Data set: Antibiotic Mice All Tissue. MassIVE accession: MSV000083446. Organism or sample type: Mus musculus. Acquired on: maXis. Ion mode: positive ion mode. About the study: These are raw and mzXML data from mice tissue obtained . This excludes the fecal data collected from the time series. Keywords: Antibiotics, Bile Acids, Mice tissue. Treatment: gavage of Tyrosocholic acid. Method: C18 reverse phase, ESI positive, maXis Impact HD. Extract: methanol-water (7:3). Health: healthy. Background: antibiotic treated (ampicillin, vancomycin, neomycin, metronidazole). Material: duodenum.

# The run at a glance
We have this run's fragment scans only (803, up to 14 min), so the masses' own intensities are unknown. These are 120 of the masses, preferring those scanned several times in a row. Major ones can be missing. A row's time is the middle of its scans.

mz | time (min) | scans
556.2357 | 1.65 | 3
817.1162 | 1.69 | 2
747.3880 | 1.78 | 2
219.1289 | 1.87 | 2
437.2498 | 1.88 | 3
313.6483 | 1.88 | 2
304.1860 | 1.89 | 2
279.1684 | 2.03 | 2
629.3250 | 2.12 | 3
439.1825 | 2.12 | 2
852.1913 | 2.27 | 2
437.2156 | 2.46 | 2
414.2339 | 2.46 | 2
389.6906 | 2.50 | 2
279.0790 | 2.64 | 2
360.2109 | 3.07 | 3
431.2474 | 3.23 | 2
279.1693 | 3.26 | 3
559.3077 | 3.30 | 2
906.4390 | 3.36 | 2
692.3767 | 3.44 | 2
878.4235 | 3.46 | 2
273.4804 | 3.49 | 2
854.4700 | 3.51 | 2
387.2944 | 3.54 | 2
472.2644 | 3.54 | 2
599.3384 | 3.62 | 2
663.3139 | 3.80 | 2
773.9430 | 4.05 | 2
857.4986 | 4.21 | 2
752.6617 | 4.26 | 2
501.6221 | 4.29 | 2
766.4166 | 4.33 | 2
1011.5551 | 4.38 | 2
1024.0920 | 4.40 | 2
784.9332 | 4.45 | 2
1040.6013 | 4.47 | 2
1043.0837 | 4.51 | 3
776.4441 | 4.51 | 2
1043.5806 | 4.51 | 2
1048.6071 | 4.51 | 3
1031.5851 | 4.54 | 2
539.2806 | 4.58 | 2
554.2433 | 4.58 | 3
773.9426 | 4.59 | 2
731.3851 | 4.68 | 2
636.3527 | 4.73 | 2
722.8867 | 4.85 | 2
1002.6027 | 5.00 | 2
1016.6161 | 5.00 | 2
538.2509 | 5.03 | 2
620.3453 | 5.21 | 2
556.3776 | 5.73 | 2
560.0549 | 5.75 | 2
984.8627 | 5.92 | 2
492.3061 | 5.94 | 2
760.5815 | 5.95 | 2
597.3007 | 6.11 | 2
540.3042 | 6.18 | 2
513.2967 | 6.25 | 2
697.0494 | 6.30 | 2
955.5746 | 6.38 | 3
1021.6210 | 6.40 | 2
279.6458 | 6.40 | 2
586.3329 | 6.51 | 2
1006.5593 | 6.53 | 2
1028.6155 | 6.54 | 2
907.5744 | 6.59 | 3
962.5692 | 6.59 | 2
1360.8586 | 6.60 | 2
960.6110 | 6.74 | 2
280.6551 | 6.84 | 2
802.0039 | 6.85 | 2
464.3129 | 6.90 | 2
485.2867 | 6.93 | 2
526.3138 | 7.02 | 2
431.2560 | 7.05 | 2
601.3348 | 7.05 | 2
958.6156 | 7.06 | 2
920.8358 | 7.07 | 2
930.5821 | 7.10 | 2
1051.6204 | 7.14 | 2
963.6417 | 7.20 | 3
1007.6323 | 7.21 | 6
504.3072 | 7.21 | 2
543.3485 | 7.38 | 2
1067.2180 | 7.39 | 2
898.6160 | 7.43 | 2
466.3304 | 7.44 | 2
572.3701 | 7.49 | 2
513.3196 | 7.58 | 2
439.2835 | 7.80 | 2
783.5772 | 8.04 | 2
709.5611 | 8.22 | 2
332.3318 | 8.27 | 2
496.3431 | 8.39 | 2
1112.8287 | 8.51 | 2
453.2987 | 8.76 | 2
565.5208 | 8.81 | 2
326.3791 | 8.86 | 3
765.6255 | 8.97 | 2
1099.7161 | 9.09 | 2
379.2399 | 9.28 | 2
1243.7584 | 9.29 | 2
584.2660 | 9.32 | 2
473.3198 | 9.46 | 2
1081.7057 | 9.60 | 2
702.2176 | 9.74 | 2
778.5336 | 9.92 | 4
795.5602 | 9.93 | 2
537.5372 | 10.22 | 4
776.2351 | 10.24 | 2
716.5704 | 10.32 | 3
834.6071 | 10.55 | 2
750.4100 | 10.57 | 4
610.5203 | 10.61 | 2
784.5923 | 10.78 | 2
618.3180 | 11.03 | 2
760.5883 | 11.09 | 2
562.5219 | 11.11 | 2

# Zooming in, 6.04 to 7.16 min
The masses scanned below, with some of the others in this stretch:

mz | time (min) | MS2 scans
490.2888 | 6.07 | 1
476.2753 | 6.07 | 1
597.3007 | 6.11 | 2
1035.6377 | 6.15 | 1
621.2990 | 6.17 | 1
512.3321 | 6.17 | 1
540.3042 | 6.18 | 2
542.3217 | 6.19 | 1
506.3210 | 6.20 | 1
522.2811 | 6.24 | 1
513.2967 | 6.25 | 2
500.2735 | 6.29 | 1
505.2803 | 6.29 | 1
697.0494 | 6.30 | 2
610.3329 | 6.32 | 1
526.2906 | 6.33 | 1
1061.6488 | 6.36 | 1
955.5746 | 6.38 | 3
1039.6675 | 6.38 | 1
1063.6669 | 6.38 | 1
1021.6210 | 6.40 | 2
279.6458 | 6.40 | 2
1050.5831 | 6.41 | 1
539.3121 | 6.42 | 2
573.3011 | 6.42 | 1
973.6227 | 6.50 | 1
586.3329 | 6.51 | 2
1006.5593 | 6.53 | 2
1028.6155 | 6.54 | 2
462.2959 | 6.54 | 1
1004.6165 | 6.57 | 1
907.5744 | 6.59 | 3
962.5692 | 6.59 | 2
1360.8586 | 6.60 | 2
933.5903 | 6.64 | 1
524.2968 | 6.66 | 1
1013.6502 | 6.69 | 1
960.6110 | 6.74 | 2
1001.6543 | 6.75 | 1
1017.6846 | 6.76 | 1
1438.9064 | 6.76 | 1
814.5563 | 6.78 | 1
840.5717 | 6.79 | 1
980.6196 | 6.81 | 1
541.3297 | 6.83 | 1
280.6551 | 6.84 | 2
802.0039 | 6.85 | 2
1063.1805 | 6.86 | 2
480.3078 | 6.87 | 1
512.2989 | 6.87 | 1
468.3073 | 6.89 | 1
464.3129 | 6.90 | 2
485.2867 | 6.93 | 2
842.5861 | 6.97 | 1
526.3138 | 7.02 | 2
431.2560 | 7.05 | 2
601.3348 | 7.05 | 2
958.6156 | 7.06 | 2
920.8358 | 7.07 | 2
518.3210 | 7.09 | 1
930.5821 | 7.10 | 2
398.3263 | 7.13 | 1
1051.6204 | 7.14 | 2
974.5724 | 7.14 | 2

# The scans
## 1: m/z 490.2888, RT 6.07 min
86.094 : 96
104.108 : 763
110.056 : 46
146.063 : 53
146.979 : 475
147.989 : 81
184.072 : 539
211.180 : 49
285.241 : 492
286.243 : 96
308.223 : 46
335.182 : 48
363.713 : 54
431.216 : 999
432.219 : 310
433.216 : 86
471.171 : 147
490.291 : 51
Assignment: A weak lead: LPC 14:0, C22H46NO7P, [M+Na]+. (p = 0.68).
Peaks: 104.108: C5H14NO+ | 110.056: C4H9NNaO+ | 285.241: C17H33O3+ | 431.216: C19H37NaO7P+ (loss of C3H9N) | 490.291: C22H46NNaO7P+ (precursor)

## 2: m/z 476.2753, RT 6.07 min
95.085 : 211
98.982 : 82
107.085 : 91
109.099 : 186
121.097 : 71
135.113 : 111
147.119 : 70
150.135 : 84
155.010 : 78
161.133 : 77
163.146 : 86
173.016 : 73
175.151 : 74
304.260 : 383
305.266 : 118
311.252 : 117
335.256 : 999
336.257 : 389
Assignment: Ion formula probably C23H43NO7P+. (p = 0.86). Class: Glycerophospholipids.
Peaks: 95.085: C7H11+ | 107.085: C8H11+ | 109.099: C8H13+ | 155.010: C3H8O5P+ | 161.133: C12H17+ | 163.146: C12H19+ | 305.266: C17H37O4+ | 335.256: C21H35O3+

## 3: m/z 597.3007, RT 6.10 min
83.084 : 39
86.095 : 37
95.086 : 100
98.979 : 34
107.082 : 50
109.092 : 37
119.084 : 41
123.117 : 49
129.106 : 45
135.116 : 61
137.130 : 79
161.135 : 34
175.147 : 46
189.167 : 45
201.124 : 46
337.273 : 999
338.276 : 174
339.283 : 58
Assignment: A weak lead: LPI 18:2, C27H49O12P, [M+H]+. (p = 0.59).
Peaks: 95.086: C7H11+ | 119.084: C9H11+ | 123.117: C9H15+ | 135.116: C10H15+ | 137.130: C10H17+ | 175.147: C13H19+ | 337.273: C21H37O3+

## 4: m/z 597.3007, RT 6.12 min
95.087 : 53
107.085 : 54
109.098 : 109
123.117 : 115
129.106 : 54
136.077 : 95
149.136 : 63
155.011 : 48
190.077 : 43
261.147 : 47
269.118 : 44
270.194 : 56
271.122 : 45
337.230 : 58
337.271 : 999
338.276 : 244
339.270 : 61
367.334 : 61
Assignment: A weak lead: LPI 18:2, C27H49O12P, [M+H]+. (p = 0.59).
Peaks: 95.087: C7H11+ | 107.085: C8H11+ | 123.117: C9H15+ | 261.147: C16H21O3+ | 337.271: C21H37O3+ | 339.270: C24H35O+

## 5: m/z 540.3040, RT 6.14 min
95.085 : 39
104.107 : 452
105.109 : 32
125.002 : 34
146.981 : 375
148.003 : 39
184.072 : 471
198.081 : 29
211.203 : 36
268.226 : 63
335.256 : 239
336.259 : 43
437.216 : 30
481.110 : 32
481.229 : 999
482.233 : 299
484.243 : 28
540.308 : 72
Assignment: Probably LPC 18:3, C26H48NO7P, as [M+Na]+. (p = 0.88).
Peaks: 104.107: C5H14NO+ | 146.981: C2H5NaO4P+ | 481.229: C23H39NaO7P+ (loss of C3H9N) | 540.308: C26H48NNaO7P+ (precursor)

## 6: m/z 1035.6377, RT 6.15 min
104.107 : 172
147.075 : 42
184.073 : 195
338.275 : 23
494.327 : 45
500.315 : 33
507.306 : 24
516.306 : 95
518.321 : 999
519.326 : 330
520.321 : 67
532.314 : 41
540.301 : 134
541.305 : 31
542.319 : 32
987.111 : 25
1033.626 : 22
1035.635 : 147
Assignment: Comes out with scan 5, and the two masses fit one molecule, C26H48NO7P, as [M+Na]+ there and [2M+H]+ here. So this ion is probably C52H97N2O14P2+.
Peaks: 104.107: C5H14NO+ | 147.075: C5H11N2O3+ | 184.073: C5H15NO4P+ | 1035.635: C52H97N2O14P2+ (precursor)

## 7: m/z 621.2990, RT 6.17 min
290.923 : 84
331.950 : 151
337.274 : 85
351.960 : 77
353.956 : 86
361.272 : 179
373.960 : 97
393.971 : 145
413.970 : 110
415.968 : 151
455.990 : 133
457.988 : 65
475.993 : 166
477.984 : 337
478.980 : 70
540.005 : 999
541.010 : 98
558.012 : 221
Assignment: Ion formula probably C29H50O12P+. This scan alone may not settle the call. Much of the strong signal is not assigned to this ion.

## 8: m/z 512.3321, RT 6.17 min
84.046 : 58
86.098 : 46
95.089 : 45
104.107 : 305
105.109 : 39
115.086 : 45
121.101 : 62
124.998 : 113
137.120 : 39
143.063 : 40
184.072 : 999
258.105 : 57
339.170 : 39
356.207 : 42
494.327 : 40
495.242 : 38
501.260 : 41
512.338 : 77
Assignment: A weak lead: LPC 16:0;O, C24H50NO8P, [M+H]+. (p = 0.79).
Peaks: 84.046: C4H6NO+ | 86.098: C5H12N+ | 104.107: C5H14NO+ | 121.101: C9H13+ | 124.998: C2H6O4P+ | 184.072: C5H15NO4P+ | 494.327: C24H49NO7P+ (loss of H2O) | 512.338: C24H51NO8P+ (precursor)

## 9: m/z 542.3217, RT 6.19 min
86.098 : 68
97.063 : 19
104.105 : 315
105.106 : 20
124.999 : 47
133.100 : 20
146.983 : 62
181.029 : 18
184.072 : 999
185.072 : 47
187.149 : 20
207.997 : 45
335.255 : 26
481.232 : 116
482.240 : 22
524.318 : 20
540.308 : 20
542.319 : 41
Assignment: Probably LPC 20:5, C28H48NO7P, as [M+H]+. (p = 0.81).
Peaks: 86.098: C5H12N+ | 104.105: C5H14NO+ | 124.999: C2H6O4P+ | 146.983: C4H4O4P+ | 184.072: C5H15NO4P+ | 542.319: C28H49NO7P+ (precursor)

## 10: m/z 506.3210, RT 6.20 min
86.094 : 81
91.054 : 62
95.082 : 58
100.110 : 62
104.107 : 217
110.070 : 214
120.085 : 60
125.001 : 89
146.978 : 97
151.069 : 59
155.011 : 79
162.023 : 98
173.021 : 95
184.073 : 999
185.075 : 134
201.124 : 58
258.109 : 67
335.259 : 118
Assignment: Probably PC 17:0, C25H50NO8P, as [M+H-H2O]+. (p = 0.73).
Peaks: 91.054: C7H7+ | 100.110: C6H14N+ | 104.107: C5H14NO+ | 125.001: C2H6O4P+ | 173.021: C3H10O6P+ | 184.073: C5H15NO4P+ | 258.109: C8H21NO6P+ | 335.259: C21H35O3+

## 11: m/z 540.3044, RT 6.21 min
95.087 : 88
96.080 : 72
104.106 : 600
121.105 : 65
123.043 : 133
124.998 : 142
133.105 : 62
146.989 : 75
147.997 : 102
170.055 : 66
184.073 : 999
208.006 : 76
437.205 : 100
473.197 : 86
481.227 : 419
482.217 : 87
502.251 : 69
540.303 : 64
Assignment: Composition C26H48NNaO7P+; not identified further. This scan alone may not settle the call. (p = 0.97).
Peaks: 95.087: C7H11+ | 104.106: C5H14NO+ | 437.205: C21H35NaO6P+ | 481.227: C23H39NaO7P+ (loss of C3H9N) | 540.303: C26H48NNaO7P+ (precursor)

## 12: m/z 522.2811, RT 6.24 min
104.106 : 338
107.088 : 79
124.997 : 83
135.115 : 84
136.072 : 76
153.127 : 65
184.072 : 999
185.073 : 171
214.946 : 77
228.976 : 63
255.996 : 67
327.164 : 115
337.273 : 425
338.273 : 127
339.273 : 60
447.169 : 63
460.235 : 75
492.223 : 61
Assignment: A weak lead: LPS 18:2, C24H44NO9P, [M+H]+. This scan alone may not settle the call. (p = 0.52).
Peaks: 104.106: C5H14NO+ | 135.115: C10H15+ | 153.127: C10H17O+ | 184.072: C5H15NO4P+ | 228.976: C4H6O9P+ | 337.273: C21H37O3+

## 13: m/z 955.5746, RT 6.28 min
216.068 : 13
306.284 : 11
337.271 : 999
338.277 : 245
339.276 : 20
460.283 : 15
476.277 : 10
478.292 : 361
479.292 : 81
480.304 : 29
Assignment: Ion formula probably C46H89N2O14P2+. (p = 0.82) Class: Glycerophospholipids.

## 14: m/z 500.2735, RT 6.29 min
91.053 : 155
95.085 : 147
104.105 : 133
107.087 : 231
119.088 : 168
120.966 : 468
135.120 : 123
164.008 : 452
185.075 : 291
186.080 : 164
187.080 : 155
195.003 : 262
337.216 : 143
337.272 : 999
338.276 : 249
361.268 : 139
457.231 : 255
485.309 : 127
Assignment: Ion formula probably C23H44NNaO7P+. (p = 0.61). Class: Glycerophospholipids.
Peaks: 104.105: C5H14NO+ | 107.087: C8H11+ | 164.008: C2H8NNaO4P+ | 361.268: C21H38NaO3+ | 457.231: C21H39NaO7P+ (loss of C2H5N)

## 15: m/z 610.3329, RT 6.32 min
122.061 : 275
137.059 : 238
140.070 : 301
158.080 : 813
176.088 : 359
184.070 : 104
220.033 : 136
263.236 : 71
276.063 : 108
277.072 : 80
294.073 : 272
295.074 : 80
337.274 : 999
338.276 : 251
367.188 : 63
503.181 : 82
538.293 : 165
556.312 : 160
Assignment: Ion formula probably C28H53NO11P+. (p = 0.66).
Peaks: 122.061: C7H8NO+ | 137.059: C8H9O2+ | 140.070: C7H10NO2+ | 158.080: C7H12NO3+ | 263.236: C18H31O+ | 277.072: C14H13O6+ | 337.274: C21H37O3+ | 367.188: C16H32O7P+ | 538.293: C28H45NO7P+

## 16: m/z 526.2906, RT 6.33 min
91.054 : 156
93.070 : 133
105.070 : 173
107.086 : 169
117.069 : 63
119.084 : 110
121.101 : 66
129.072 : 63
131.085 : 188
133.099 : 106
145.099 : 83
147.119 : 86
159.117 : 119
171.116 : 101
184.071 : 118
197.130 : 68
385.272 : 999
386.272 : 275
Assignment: Composition C27H45NO7P+; not identified further. (p = 1.00). Class: Glycerophospholipids.
Peaks: 91.054: C7H7+ | 93.070: C7H9+ | 105.070: C8H9+ | 107.086: C8H11+ | 117.069: C9H9+ | 119.084: C9H11+ | 121.101: C9H13+ | 129.072: C10H9+ | 131.085: C10H11+ | 133.099: C10H13+ | 145.099: C11H13+ | 159.117: C12H15+ | 171.116: C13H15+

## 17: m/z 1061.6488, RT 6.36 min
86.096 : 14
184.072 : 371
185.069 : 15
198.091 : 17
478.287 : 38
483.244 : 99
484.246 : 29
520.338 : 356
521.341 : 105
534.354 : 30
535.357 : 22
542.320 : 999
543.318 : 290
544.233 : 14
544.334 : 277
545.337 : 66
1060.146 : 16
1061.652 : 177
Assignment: Ion formula probably C52H100N2NaO14P2+. This scan alone may not settle the call. Much of the strong signal is not assigned to this ion.

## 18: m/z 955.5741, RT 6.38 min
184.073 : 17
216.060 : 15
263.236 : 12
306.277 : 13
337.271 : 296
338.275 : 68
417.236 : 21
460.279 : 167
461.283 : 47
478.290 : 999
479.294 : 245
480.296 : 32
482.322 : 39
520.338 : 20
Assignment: Ion formula probably C46H89N2O14P2+. (p = 0.82) Class: Glycerophospholipids.

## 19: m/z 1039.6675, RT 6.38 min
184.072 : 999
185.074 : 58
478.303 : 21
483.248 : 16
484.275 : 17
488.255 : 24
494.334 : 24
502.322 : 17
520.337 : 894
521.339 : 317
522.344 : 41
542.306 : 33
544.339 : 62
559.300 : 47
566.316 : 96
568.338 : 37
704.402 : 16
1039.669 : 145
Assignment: Ion formula probably C52H101N2O14P2+. Much of the strong signal is not assigned to this ion.

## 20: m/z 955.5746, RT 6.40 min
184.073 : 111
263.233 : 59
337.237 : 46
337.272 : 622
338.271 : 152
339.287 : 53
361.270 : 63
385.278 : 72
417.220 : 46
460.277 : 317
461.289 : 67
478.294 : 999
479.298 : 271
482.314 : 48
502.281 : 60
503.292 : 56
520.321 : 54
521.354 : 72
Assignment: Ion formula probably C46H89N2O14P2+. (p = 0.82). Class: Glycerophospholipids.
Peaks: 184.073: C5H15NO4P+ | 263.233: C13H31N2O3+ | 339.287: C21H39O3+

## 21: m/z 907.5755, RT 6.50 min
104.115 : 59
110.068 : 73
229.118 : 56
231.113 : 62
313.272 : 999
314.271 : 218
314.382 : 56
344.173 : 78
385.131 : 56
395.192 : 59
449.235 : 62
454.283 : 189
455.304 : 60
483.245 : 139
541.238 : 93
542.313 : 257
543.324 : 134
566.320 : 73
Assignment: Ion formula probably C42H89N2O14P2+. This scan alone may not settle the call. (p = 0.84).
Peaks: 313.272: C19H37O3+

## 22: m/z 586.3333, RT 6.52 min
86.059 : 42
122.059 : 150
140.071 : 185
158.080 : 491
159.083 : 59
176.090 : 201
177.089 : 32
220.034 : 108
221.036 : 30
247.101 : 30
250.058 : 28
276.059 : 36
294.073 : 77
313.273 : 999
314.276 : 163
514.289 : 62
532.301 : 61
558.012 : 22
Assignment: Ion formula probably C26H53NO11P+. This scan alone may not settle the call. (p = 0.73).
Peaks: 86.059: C4H8NO+ | 122.059: C7H8NO+ | 140.071: C7H10NO2+ | 158.080: C7H12NO3+ | 176.090: C7H14NO4+ | 313.273: C19H37O3+ | 514.289: C26H45NO7P+ | 532.301: C26H47NO8P+ (loss of 3 H2O)

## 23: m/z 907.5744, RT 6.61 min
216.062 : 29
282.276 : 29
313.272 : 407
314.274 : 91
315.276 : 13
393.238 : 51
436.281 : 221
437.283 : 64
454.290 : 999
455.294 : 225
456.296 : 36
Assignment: Ion formula probably C42H89N2O14P2+. This scan alone may not settle the call. (p = 0.68).
Peaks: 313.272: C19H37O3+

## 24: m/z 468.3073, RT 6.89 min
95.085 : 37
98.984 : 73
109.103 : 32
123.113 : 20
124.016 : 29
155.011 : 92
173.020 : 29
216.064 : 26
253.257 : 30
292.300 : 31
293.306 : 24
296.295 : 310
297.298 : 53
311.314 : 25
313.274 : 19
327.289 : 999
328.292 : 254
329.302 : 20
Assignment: Composition C22H47NO7P+; not identified further. (p = 1.00). Class: Glycerophospholipids.
Peaks: 98.984: H4O4P+ | 296.295: C19H38NO+ | 327.289: C20H39O3+

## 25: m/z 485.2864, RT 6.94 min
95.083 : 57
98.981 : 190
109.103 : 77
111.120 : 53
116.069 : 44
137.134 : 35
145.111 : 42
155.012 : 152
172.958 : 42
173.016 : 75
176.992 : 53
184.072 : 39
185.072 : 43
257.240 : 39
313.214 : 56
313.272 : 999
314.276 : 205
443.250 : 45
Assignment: Probably LPG 16:0, C22H45O9P, as [M+H]+. (p = 0.83).
Peaks: 109.103: C8H13+ | 313.214: C14H34O5P+ | 313.272: C19H37O3+

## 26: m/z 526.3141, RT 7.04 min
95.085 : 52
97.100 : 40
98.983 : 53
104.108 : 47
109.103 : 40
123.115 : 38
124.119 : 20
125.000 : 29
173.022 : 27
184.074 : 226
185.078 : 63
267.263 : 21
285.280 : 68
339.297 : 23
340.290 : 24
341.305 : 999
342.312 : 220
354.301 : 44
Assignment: Probably LPS 18:0, C24H48NO9P, as [M+H]+. This scan alone may not settle the call. (p = 0.79).
Peaks: 95.085: C7H11+ | 98.983: H4O4P+ | 104.108: C5H14NO+ | 285.280: C18H37O2+ | 341.305: C21H41O3+ | 354.301: C21H40NO3+

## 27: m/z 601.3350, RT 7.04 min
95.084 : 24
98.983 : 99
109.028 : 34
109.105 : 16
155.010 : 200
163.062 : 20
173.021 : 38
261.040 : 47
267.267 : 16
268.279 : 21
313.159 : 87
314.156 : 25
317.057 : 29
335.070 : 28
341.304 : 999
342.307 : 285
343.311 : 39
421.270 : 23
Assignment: Probably LPI 18:0, C27H53O12P, as [M+H]+. (p = 0.77).
Peaks: 98.983: H4O4P+ | 155.010: C3H8O5P+ | 261.040: C13H9O6+ | 341.304: C21H41O3+

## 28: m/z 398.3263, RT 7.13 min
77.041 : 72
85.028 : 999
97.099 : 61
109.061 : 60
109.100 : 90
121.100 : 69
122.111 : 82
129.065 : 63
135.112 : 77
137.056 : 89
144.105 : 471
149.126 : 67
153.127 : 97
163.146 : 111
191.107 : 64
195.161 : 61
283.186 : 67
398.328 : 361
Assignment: Composition C23H44NO4+; not identified further. (p = 0.99). Class: Fatty Acyls.
Peaks: 85.028: C4H5O2+ | 109.100: C8H13+ | 121.100: C9H13+ | 153.127: C10H17O+ | 163.146: C12H19+ | 191.107: C12H15O2+ | 398.328: C23H44NO4+ (precursor)

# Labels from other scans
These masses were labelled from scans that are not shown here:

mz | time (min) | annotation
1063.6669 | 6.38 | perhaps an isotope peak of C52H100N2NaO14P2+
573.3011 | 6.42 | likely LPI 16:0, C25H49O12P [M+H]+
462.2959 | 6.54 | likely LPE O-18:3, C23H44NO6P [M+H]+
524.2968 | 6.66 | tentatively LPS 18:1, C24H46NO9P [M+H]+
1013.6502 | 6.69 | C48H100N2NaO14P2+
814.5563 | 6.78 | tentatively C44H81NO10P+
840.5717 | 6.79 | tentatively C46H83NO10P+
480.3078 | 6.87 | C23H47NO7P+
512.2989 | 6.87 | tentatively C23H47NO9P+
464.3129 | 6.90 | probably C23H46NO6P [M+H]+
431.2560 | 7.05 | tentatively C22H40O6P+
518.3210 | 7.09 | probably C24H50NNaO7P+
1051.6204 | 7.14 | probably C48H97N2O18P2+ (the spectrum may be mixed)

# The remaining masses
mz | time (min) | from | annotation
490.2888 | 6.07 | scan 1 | tentatively LPC 14:0, C22H46NO7P [M+Na]+
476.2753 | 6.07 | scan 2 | tentatively C23H43NO7P+
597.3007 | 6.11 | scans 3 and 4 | tentatively LPI 18:2, C27H49O12P [M+H]+
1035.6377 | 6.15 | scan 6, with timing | probably [2M+H]+ of the molecule that gives 540.3042 (likely LPC 18:3)
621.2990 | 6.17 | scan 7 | tentatively C29H50O12P+ (the spectrum may be mixed)
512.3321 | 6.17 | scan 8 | tentatively LPC 16:0;O, C24H50NO8P [M+H]+
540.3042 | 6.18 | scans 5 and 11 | likely LPC 18:3, C26H48NO7P [M+Na]+
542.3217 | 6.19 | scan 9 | likely LPC 20:5, C28H48NO7P [M+H]+
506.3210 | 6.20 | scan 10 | likely PC 17:0, C25H50NO8P [M+H-H2O]+
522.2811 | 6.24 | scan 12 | tentatively LPS 18:2, C24H44NO9P [M+H]+
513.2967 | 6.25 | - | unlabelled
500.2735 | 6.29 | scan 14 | tentatively C23H44NNaO7P+
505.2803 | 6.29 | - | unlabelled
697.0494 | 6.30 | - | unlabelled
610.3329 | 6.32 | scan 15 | tentatively C28H53NO11P+
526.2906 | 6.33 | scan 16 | C27H45NO7P+
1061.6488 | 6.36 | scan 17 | tentatively C52H100N2NaO14P2+ (the spectrum may be mixed)
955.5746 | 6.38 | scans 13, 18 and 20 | tentatively C46H89N2O14P2+
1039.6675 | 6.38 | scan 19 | tentatively C52H101N2O14P2+ (the spectrum may be mixed)
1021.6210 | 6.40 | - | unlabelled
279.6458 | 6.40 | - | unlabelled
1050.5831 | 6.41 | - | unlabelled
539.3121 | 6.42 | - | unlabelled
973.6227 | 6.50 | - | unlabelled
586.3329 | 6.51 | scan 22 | tentatively C26H53NO11P+
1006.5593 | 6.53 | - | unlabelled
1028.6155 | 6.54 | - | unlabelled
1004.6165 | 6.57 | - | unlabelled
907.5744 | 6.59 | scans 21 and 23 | tentatively C42H89N2O14P2+
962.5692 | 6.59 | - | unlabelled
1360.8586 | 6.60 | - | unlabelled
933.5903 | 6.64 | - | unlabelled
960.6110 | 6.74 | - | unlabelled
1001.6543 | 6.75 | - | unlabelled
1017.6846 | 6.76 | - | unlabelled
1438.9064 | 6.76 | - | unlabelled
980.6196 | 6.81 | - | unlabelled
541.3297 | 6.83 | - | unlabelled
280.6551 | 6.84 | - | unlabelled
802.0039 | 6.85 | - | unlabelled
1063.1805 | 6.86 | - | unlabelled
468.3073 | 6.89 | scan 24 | C22H47NO7P+
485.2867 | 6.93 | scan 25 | likely LPG 16:0, C22H45O9P [M+H]+
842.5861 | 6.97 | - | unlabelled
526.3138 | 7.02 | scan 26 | likely LPS 18:0, C24H48NO9P [M+H]+
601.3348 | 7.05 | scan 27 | likely LPI 18:0, C27H53O12P [M+H]+
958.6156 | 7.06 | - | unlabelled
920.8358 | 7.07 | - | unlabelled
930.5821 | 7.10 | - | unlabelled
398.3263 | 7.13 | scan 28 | C23H44NO4+
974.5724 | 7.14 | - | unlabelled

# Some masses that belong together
- At 6.18 min, 2 masses probably come from one molecule, likely LPC 18:3 (C26H48NO7P): 540.3042 [M+Na]+ and 1035.6377 [2M+H]+.